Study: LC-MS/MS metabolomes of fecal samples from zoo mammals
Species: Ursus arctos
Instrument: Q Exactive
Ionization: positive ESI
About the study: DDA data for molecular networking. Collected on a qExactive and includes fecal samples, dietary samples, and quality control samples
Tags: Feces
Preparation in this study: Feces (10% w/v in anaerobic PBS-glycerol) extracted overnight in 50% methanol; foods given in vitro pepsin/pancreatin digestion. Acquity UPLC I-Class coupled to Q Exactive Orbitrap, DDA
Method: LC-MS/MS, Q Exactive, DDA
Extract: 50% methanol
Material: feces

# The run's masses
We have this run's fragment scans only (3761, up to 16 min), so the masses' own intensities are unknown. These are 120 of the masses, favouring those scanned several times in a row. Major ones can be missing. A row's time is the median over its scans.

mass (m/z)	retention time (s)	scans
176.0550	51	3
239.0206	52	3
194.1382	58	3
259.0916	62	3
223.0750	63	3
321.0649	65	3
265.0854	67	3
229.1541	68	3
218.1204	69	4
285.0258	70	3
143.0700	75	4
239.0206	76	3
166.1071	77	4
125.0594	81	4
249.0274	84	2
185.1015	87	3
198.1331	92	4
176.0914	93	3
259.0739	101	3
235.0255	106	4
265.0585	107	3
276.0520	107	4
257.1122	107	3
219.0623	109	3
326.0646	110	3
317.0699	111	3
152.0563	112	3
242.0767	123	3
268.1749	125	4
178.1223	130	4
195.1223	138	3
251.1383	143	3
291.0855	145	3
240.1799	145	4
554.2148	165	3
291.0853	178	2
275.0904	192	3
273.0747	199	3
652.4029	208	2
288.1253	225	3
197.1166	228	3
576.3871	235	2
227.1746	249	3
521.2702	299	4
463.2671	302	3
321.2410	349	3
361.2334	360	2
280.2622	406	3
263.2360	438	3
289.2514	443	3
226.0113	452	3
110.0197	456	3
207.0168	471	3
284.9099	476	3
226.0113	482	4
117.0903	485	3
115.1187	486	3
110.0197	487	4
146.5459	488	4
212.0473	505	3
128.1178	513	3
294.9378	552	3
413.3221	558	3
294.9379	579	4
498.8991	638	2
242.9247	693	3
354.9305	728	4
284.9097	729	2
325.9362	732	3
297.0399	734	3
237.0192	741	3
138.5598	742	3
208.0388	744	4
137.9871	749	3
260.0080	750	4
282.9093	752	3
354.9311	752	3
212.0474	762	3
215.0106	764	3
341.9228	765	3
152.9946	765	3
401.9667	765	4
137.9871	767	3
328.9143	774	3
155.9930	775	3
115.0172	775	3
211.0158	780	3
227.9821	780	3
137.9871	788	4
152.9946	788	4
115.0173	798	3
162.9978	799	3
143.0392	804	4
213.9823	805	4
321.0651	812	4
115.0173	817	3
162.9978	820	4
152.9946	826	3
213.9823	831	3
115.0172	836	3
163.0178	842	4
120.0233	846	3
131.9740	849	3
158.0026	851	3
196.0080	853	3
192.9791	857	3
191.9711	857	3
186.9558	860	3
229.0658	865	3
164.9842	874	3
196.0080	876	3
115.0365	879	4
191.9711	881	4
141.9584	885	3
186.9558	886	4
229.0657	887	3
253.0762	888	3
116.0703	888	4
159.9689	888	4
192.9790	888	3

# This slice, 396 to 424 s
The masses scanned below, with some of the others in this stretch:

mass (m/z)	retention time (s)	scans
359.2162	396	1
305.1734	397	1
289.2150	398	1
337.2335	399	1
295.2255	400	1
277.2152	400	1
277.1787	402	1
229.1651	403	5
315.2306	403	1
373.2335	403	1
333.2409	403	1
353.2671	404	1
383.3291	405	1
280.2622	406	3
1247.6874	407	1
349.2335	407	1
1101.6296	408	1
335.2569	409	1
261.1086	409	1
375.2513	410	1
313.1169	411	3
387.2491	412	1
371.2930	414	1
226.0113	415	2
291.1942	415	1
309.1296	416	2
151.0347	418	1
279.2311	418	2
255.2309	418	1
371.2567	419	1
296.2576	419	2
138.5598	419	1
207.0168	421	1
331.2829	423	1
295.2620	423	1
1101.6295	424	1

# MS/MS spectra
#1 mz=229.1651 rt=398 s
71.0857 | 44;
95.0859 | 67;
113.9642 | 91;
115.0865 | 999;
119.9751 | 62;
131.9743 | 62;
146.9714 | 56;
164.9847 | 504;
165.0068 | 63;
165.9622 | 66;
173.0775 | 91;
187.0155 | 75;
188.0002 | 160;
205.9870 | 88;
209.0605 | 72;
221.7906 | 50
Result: Ion formula C10H21N4O2+; adduct and structure open. Confidence 0.99.
Peaks:
m/z 71.0857 C5H11+
m/z 95.0859 C7H11+
m/z 115.0865 C5H11N2O+

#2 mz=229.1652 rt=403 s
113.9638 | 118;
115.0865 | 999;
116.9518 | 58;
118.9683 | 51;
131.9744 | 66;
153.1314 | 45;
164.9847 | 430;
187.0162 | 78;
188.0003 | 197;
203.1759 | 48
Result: Ion formula C10H21N4O2+; adduct and structure open. Confidence 0.99.
Peaks:
m/z 115.0865 C5H11N2O+

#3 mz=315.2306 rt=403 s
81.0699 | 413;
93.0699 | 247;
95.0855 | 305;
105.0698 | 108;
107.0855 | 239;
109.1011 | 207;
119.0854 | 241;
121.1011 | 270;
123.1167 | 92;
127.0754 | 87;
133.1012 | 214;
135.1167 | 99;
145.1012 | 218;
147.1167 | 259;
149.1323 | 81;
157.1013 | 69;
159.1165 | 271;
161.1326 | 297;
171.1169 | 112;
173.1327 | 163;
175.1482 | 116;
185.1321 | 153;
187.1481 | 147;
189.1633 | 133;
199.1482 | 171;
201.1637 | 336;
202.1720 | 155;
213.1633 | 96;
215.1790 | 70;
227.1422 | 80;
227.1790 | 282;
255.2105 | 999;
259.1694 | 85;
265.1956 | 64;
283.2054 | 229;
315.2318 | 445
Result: Ion formula C21H31O2+; adduct and structure open. Confidence 1.00.
Peaks:
m/z 81.0699 C6H9+
m/z 93.0699 C7H9+
m/z 95.0855 C7H11+
m/z 105.0698 C8H9+
m/z 107.0855 C8H11+
m/z 109.1011 C8H13+
m/z 119.0854 C9H11+
m/z 121.1011 C9H13+
m/z 123.1167 C9H15+
m/z 127.0754 C7H11O2+
m/z 133.1012 C10H13+
m/z 135.1167 C10H15+
m/z 145.1012 C11H13+
m/z 147.1167 C11H15+
m/z 149.1323 C11H17+
m/z 157.1013 C12H13+
m/z 159.1165 C12H15+
m/z 161.1326 C12H17+
m/z 171.1169 C13H15+
m/z 173.1327 C13H17+
m/z 175.1482 C13H19+
m/z 185.1321 C14H17+
m/z 187.1481 C14H19+
m/z 189.1633 C14H21+
m/z 199.1482 C15H19+
m/z 201.1637 C15H21+
m/z 202.1720 C15H22+•
m/z 213.1633 C16H21+
m/z 215.1790 C16H23+
m/z 227.1422 C16H19O+ loss of C5H12O
m/z 227.1790 C17H23+ loss of C4H8O2
m/z 255.2105 C19H27+ loss of C2H4O2
m/z 259.1694 C17H23O2+ loss of C4H8
m/z 265.1956 C20H25+
m/z 283.2054 C20H27O+ loss of CH4O
m/z 315.2318 C21H31O2+ precursor

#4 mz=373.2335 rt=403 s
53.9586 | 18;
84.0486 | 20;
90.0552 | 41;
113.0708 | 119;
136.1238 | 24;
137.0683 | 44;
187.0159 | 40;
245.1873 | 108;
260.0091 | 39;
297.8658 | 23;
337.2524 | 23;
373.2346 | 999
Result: Ion formula probably C21H34NaO4+. This ion alone may not settle the call.

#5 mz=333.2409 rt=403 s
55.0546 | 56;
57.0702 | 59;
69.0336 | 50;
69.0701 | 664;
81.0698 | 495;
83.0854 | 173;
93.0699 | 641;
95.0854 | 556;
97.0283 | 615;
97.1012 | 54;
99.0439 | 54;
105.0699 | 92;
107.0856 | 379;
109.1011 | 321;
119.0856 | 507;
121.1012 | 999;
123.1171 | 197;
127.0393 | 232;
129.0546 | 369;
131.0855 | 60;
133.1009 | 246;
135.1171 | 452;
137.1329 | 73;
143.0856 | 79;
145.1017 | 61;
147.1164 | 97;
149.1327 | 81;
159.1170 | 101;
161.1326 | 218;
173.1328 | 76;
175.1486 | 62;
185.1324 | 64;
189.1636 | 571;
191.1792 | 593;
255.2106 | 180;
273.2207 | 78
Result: Ion formula C21H33O3+; adduct and structure open. Confidence 1.00.
Peaks:
m/z 55.0546 C4H7+
m/z 57.0702 C4H9+
m/z 69.0336 C4H5O+
m/z 69.0701 C5H9+
m/z 81.0698 C6H9+
m/z 83.0854 C6H11+
m/z 93.0699 C7H9+
m/z 95.0854 C7H11+
m/z 97.0283 C5H5O2+
m/z 97.1012 C7H13+
m/z 99.0439 C5H7O2+
m/z 105.0699 C8H9+
m/z 107.0856 C8H11+
m/z 109.1011 C8H13+
m/z 119.0856 C9H11+
m/z 121.1012 C9H13+
m/z 123.1171 C9H15+
m/z 127.0393 C6H7O3+
m/z 129.0546 C6H9O3+
m/z 131.0855 C10H11+
m/z 133.1009 C10H13+
m/z 135.1171 C10H15+
m/z 137.1329 C10H17+
m/z 143.0856 C11H11+
m/z 145.1017 C11H13+
m/z 147.1164 C11H15+
m/z 149.1327 C11H17+
m/z 159.1170 C12H15+
m/z 161.1326 C12H17+
m/z 173.1328 C13H17+
m/z 175.1486 C13H19+
m/z 185.1324 C14H17+
m/z 189.1636 C14H21+
m/z 191.1792 C14H23+
m/z 255.2106 C19H27+ loss of C2H6O3
m/z 273.2207 C19H29O+ loss of C2H4O2

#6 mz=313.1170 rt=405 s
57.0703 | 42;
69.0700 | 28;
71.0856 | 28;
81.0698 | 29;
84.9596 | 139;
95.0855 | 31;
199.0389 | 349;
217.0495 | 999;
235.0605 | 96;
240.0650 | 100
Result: C17H17N2O4+ fits the precursor's mass; [M+H]+ of C17H16N2O4. Structure not assigned.
Peaks:
m/z 57.0703 C4H9+
m/z 199.0389 C12H7O3+
m/z 217.0495 C12H9O4+ loss of C5H8N2
m/z 240.0650 C14H10NO3+ loss of C3H7NO

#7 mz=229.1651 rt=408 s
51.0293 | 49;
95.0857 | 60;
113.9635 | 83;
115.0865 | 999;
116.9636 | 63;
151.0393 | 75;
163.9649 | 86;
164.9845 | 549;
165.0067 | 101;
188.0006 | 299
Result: Ion formula C10H21N4O2+; adduct and structure open. Confidence 0.99.
Peaks:
m/z 95.0857 C7H11+
m/z 115.0865 C5H11N2O+

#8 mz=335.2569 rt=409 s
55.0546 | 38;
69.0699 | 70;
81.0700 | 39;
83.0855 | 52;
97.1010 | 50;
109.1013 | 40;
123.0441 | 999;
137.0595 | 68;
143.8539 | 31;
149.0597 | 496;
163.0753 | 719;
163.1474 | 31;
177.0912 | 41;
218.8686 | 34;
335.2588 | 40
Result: Ion formula C21H35O3+; adduct and structure open. Confidence 0.97.
Peaks:
m/z 69.0699 C5H9+
m/z 83.0855 C6H11+
m/z 97.1010 C7H13+
m/z 109.1013 C8H13+
m/z 123.0441 C7H7O2+
m/z 137.0595 C8H9O2+
m/z 149.0597 C9H9O2+
m/z 163.0753 C10H11O2+
m/z 177.0912 C11H13O2+
m/z 335.2588 C21H35O3+ precursor

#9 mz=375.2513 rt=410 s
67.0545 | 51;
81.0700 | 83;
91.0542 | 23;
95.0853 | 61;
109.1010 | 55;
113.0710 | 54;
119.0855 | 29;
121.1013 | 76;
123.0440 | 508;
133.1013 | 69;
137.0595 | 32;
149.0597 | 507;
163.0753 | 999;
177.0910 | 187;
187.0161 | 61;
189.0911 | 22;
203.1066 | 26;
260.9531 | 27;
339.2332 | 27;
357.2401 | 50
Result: Ion formula C23H35O4+; adduct and structure open. Confidence 0.99.
Peaks:
m/z 67.0545 C5H7+
m/z 81.0700 C6H9+
m/z 95.0853 C7H11+
m/z 109.1010 C8H13+
m/z 121.1013 C9H13+
m/z 123.0440 C7H7O2+
m/z 133.1013 C10H13+
m/z 149.0597 C9H9O2+
m/z 163.0753 C10H11O2+
m/z 177.0910 C11H13O2+

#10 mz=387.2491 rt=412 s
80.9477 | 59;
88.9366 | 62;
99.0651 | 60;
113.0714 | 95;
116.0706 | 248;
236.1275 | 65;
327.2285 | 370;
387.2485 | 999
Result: Ion formula C22H36NaO4+; adduct and structure open. This ion alone may not settle the call.

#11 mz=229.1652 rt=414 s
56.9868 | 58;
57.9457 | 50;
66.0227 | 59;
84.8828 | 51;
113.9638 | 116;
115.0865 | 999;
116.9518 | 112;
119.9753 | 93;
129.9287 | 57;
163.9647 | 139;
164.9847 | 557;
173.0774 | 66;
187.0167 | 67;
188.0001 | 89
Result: Ion formula C10H21N4O2+; adduct and structure open. Confidence 0.99.
Peaks:
m/z 115.0865 C5H11N2O+

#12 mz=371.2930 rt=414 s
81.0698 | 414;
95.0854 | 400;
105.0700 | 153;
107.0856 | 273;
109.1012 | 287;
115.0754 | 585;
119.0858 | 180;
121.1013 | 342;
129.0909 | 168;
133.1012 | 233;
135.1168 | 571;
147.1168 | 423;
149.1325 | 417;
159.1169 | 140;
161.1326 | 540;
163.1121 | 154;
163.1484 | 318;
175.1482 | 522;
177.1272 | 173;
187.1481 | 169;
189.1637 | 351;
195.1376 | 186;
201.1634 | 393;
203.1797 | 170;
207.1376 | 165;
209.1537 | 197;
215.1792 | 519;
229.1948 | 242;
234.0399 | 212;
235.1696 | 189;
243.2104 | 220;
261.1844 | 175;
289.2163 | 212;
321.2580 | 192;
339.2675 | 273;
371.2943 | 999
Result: [M+H-2H2O]+ of C25H42O4; probably Methyl Deoxycholate, COC(=O)CCC(C)C1CCC2C3CCC4CC(O)CCC4(C)C3CC(O)C12C or a near isomer. Confidence 0.83.
Peaks:
m/z 81.0698 C6H9+
m/z 95.0854 C7H11+
m/z 105.0700 C8H9+
m/z 107.0856 C8H11+
m/z 109.1012 C8H13+
m/z 115.0754 C6H11O2+
m/z 119.0858 C9H11+
m/z 121.1013 C9H13+
m/z 129.0909 C7H13O2+
m/z 133.1012 C10H13+
m/z 135.1168 C10H15+
m/z 147.1168 C11H15+
m/z 149.1325 C11H17+
m/z 159.1169 C12H15+
m/z 161.1326 C12H17+
m/z 163.1121 C11H15O+
m/z 163.1484 C12H19+
m/z 175.1482 C13H19+
m/z 177.1272 C12H17O+
m/z 187.1481 C14H19+
m/z 189.1637 C14H21+
m/z 195.1376 C12H19O2+
m/z 201.1634 C15H21+
m/z 203.1797 C15H23+
m/z 207.1376 C13H19O2+
m/z 209.1537 C13H21O2+
m/z 215.1792 C16H23+
m/z 229.1948 C17H25+
m/z 235.1696 C15H23O2+
m/z 243.2104 C18H27+
m/z 261.1844 C17H25O2+
m/z 289.2163 C19H29O2+ loss of C6H10
m/z 321.2580 C24H33+
m/z 339.2675 C24H35O+ loss of CH4O
m/z 371.2943 C25H39O2+ precursor
Chance of each structure:
Methyl Deoxycholate, COC(=O)CCC(C)C1CCC2C3CCC4CC(O)CCC4(C)C3CC(O)C12C as [M+H-2H2O]+: 48%
COC(=O)CCC(C)C1CCC2C3C(O)CC4CC(O)CCC4(C)C3CCC12C as [M+H-2H2O]+: 6%
COC(=O)CCC(C)C1CCC2C3CCC4C=CCCC4(C)C3CC(O)C12C as [M+H-H2O]+: 5%
COC(=O)CCC(C)C1CCC2C3CCC4CC(O)CCC4(C)C3C(O)CC12C as [M+H-2H2O]+: 5%
CC(CCC(=O)O)C1(C)CCC2C3C(O)CC4CC(O)CCC4(C)C3CCC21C as [M+H-2H2O]+: 3%
not listed: 33%

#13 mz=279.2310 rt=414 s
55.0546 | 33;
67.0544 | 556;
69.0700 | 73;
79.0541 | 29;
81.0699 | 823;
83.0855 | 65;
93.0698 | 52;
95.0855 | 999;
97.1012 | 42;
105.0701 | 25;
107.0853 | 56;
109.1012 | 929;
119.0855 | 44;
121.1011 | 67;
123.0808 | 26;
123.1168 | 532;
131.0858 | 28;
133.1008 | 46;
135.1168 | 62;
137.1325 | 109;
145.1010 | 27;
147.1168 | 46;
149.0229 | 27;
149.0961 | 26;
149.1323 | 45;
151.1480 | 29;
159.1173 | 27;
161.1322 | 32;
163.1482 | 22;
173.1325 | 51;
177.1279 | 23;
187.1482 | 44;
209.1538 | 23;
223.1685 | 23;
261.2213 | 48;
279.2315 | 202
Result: Ion formula C18H31O2+; adduct and structure open. Confidence 1.00.
Peaks:
m/z 67.0544 C5H7+
m/z 69.0700 C5H9+
m/z 81.0699 C6H9+
m/z 83.0855 C6H11+
m/z 93.0698 C7H9+
m/z 95.0855 C7H11+
m/z 97.1012 C7H13+
m/z 107.0853 C8H11+
m/z 109.1012 C8H13+
m/z 119.0855 C9H11+
m/z 121.1011 C9H13+
m/z 123.1168 C9H15+
m/z 133.1008 C10H13+
m/z 135.1168 C10H15+
m/z 137.1325 C10H17+
m/z 147.1168 C11H15+
m/z 149.1323 C11H17+
m/z 261.2213 C18H29O+ loss of H2O
m/z 279.2315 C18H31O2+ precursor

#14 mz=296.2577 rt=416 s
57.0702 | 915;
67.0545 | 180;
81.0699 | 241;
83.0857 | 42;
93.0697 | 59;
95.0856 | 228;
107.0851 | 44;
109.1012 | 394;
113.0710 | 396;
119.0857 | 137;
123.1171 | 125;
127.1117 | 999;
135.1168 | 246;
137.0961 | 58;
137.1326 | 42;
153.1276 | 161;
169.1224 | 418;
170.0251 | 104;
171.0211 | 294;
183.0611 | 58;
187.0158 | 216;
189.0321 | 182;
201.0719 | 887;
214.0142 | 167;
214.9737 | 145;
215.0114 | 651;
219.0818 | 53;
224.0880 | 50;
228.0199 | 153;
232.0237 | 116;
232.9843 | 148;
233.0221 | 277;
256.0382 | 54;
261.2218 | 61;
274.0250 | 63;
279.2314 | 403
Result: Ion formula C18H34NO2+; adduct and structure open. Confidence 0.99.
Peaks:
m/z 57.0702 C4H9+
m/z 67.0545 C5H7+
m/z 81.0699 C6H9+
m/z 83.0857 C6H11+
m/z 93.0697 C7H9+
m/z 95.0856 C7H11+
m/z 107.0851 C8H11+
m/z 109.1012 C8H13+
m/z 119.0857 C9H11+
m/z 123.1171 C9H15+
m/z 127.1117 C8H15O+
m/z 135.1168 C10H15+
m/z 137.0961 C9H13O+
m/z 137.1326 C10H17+
m/z 153.1276 C10H17O+
m/z 169.1224 C10H17O2+
m/z 261.2218 C18H29O+ loss of H2O + NH3
m/z 279.2314 C18H31O2+ loss of NH3

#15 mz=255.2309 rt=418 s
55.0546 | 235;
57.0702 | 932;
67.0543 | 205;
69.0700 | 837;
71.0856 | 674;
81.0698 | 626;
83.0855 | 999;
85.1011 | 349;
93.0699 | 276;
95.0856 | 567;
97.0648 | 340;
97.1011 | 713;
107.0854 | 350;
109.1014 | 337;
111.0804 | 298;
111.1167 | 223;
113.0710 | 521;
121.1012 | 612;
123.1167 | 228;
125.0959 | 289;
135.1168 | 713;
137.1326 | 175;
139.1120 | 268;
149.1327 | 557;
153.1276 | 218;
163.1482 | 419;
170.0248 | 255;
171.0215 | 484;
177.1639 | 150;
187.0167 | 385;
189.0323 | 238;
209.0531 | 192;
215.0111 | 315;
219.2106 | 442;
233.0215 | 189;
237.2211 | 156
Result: Ion formula C16H31O2+; adduct and structure open. Confidence 1.00.
Peaks:
m/z 55.0546 C4H7+
m/z 57.0702 C4H9+
m/z 67.0543 C5H7+
m/z 69.0700 C5H9+
m/z 71.0856 C5H11+
m/z 81.0698 C6H9+
m/z 83.0855 C6H11+
m/z 85.1011 C6H13+
m/z 93.0699 C7H9+
m/z 95.0856 C7H11+
m/z 97.0648 C6H9O+
m/z 97.1011 C7H13+
m/z 107.0854 C8H11+
m/z 109.1014 C8H13+
m/z 111.0804 C7H11O+
m/z 111.1167 C8H15+
m/z 121.1012 C9H13+
m/z 123.1167 C9H15+
m/z 125.0959 C8H13O+
m/z 135.1168 C10H15+
m/z 137.1326 C10H17+
m/z 139.1120 C9H15O+
m/z 153.1276 C10H17O+
m/z 177.1639 C13H21+
m/z 219.2106 C16H27+ loss of 2 H2O
m/z 237.2211 C16H29O+ loss of H2O

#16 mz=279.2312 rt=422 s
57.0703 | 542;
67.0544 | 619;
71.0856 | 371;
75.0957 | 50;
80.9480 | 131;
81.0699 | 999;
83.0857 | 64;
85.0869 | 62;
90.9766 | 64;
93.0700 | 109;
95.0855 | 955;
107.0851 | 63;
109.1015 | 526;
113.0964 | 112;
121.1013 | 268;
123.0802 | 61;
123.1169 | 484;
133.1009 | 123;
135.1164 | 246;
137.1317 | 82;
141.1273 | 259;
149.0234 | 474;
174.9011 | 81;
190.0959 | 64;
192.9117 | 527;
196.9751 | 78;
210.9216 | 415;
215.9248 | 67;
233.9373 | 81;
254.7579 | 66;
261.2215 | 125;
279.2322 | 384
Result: Ion formula C18H31O2+; adduct and structure open. Confidence 1.00.
Peaks:
m/z 57.0703 C4H9+
m/z 67.0544 C5H7+
m/z 71.0856 C5H11+
m/z 81.0699 C6H9+
m/z 83.0857 C6H11+
m/z 93.0700 C7H9+
m/z 95.0855 C7H11+
m/z 107.0851 C8H11+
m/z 109.1015 C8H13+
m/z 113.0964 C7H13O+
m/z 121.1013 C9H13+
m/z 123.0802 C8H11O+
m/z 123.1169 C9H15+
m/z 133.1009 C10H13+
m/z 135.1164 C10H15+
m/z 137.1317 C10H17+
m/z 141.1273 C9H17O+
m/z 261.2215 C18H29O+ loss of H2O
m/z 279.2322 C18H31O2+ precursor

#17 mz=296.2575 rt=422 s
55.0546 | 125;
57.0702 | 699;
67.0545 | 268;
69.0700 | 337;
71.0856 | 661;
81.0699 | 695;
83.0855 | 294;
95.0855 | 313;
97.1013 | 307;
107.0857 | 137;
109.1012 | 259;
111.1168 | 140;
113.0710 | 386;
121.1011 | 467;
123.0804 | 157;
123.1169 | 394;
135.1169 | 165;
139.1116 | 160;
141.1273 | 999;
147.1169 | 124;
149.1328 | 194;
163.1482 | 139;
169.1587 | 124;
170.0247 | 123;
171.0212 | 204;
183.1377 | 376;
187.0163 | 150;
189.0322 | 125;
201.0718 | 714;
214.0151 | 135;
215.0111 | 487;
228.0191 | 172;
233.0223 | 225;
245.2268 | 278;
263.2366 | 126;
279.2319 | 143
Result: Ion formula C18H34NO2+; adduct and structure open. Confidence 0.99.
Peaks:
m/z 55.0546 C4H7+
m/z 57.0702 C4H9+
m/z 67.0545 C5H7+
m/z 69.0700 C5H9+
m/z 71.0856 C5H11+
m/z 81.0699 C6H9+
m/z 83.0855 C6H11+
m/z 95.0855 C7H11+
m/z 97.1013 C7H13+
m/z 107.0857 C8H11+
m/z 109.1012 C8H13+
m/z 111.1168 C8H15+
m/z 121.1011 C9H13+
m/z 123.0804 C8H11O+
m/z 123.1169 C9H15+
m/z 135.1169 C10H15+
m/z 139.1116 C9H15O+
m/z 141.1273 C9H17O+
m/z 147.1169 C11H15+
m/z 149.1328 C11H17+
m/z 163.1482 C12H19+
m/z 169.1587 C11H21O+
m/z 183.1377 C11H19O2+
m/z 279.2319 C18H31O2+ loss of NH3

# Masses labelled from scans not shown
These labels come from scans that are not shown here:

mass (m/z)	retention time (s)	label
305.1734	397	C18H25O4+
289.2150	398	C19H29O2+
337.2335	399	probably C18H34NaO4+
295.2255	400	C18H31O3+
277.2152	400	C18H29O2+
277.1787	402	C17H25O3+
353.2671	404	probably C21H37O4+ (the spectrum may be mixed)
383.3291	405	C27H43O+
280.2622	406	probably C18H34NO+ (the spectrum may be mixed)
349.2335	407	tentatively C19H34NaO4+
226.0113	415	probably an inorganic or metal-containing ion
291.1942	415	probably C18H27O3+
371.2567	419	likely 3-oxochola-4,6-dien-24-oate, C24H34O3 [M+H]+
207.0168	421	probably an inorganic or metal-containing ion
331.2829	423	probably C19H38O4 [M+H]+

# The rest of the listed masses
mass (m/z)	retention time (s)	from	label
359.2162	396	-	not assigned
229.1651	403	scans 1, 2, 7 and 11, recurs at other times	C10H21N4O2+ (perhaps background, or a peak's tail)
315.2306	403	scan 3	C21H31O2+
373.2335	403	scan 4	tentatively C21H34NaO4+
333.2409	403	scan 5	C21H33O3+
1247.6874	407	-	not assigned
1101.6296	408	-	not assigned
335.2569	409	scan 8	C21H35O3+
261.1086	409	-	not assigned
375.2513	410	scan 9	C23H35O4+
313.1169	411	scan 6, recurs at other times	probably C17H16N2O4 [M+H]+ (perhaps background, or a peak's tail)
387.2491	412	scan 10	probably C22H36NaO4+
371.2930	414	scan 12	likely Methyl Deoxycholate or an isomer, C25H42O4 [M+H-2H2O]+
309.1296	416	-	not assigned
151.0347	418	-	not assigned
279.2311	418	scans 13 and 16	C18H31O2+
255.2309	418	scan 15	C16H31O2+
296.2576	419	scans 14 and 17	C18H34NO2+
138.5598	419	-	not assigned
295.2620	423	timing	probably [M+H-2H2O]+ of the molecule that gives 331.2829 (C19H38O4)
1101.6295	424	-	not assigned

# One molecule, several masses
- At 423 s, 2 masses probably come from one molecule, C19H38O4: 331.2829 [M+H]+ and 295.2620 [M+H-2H2O]+.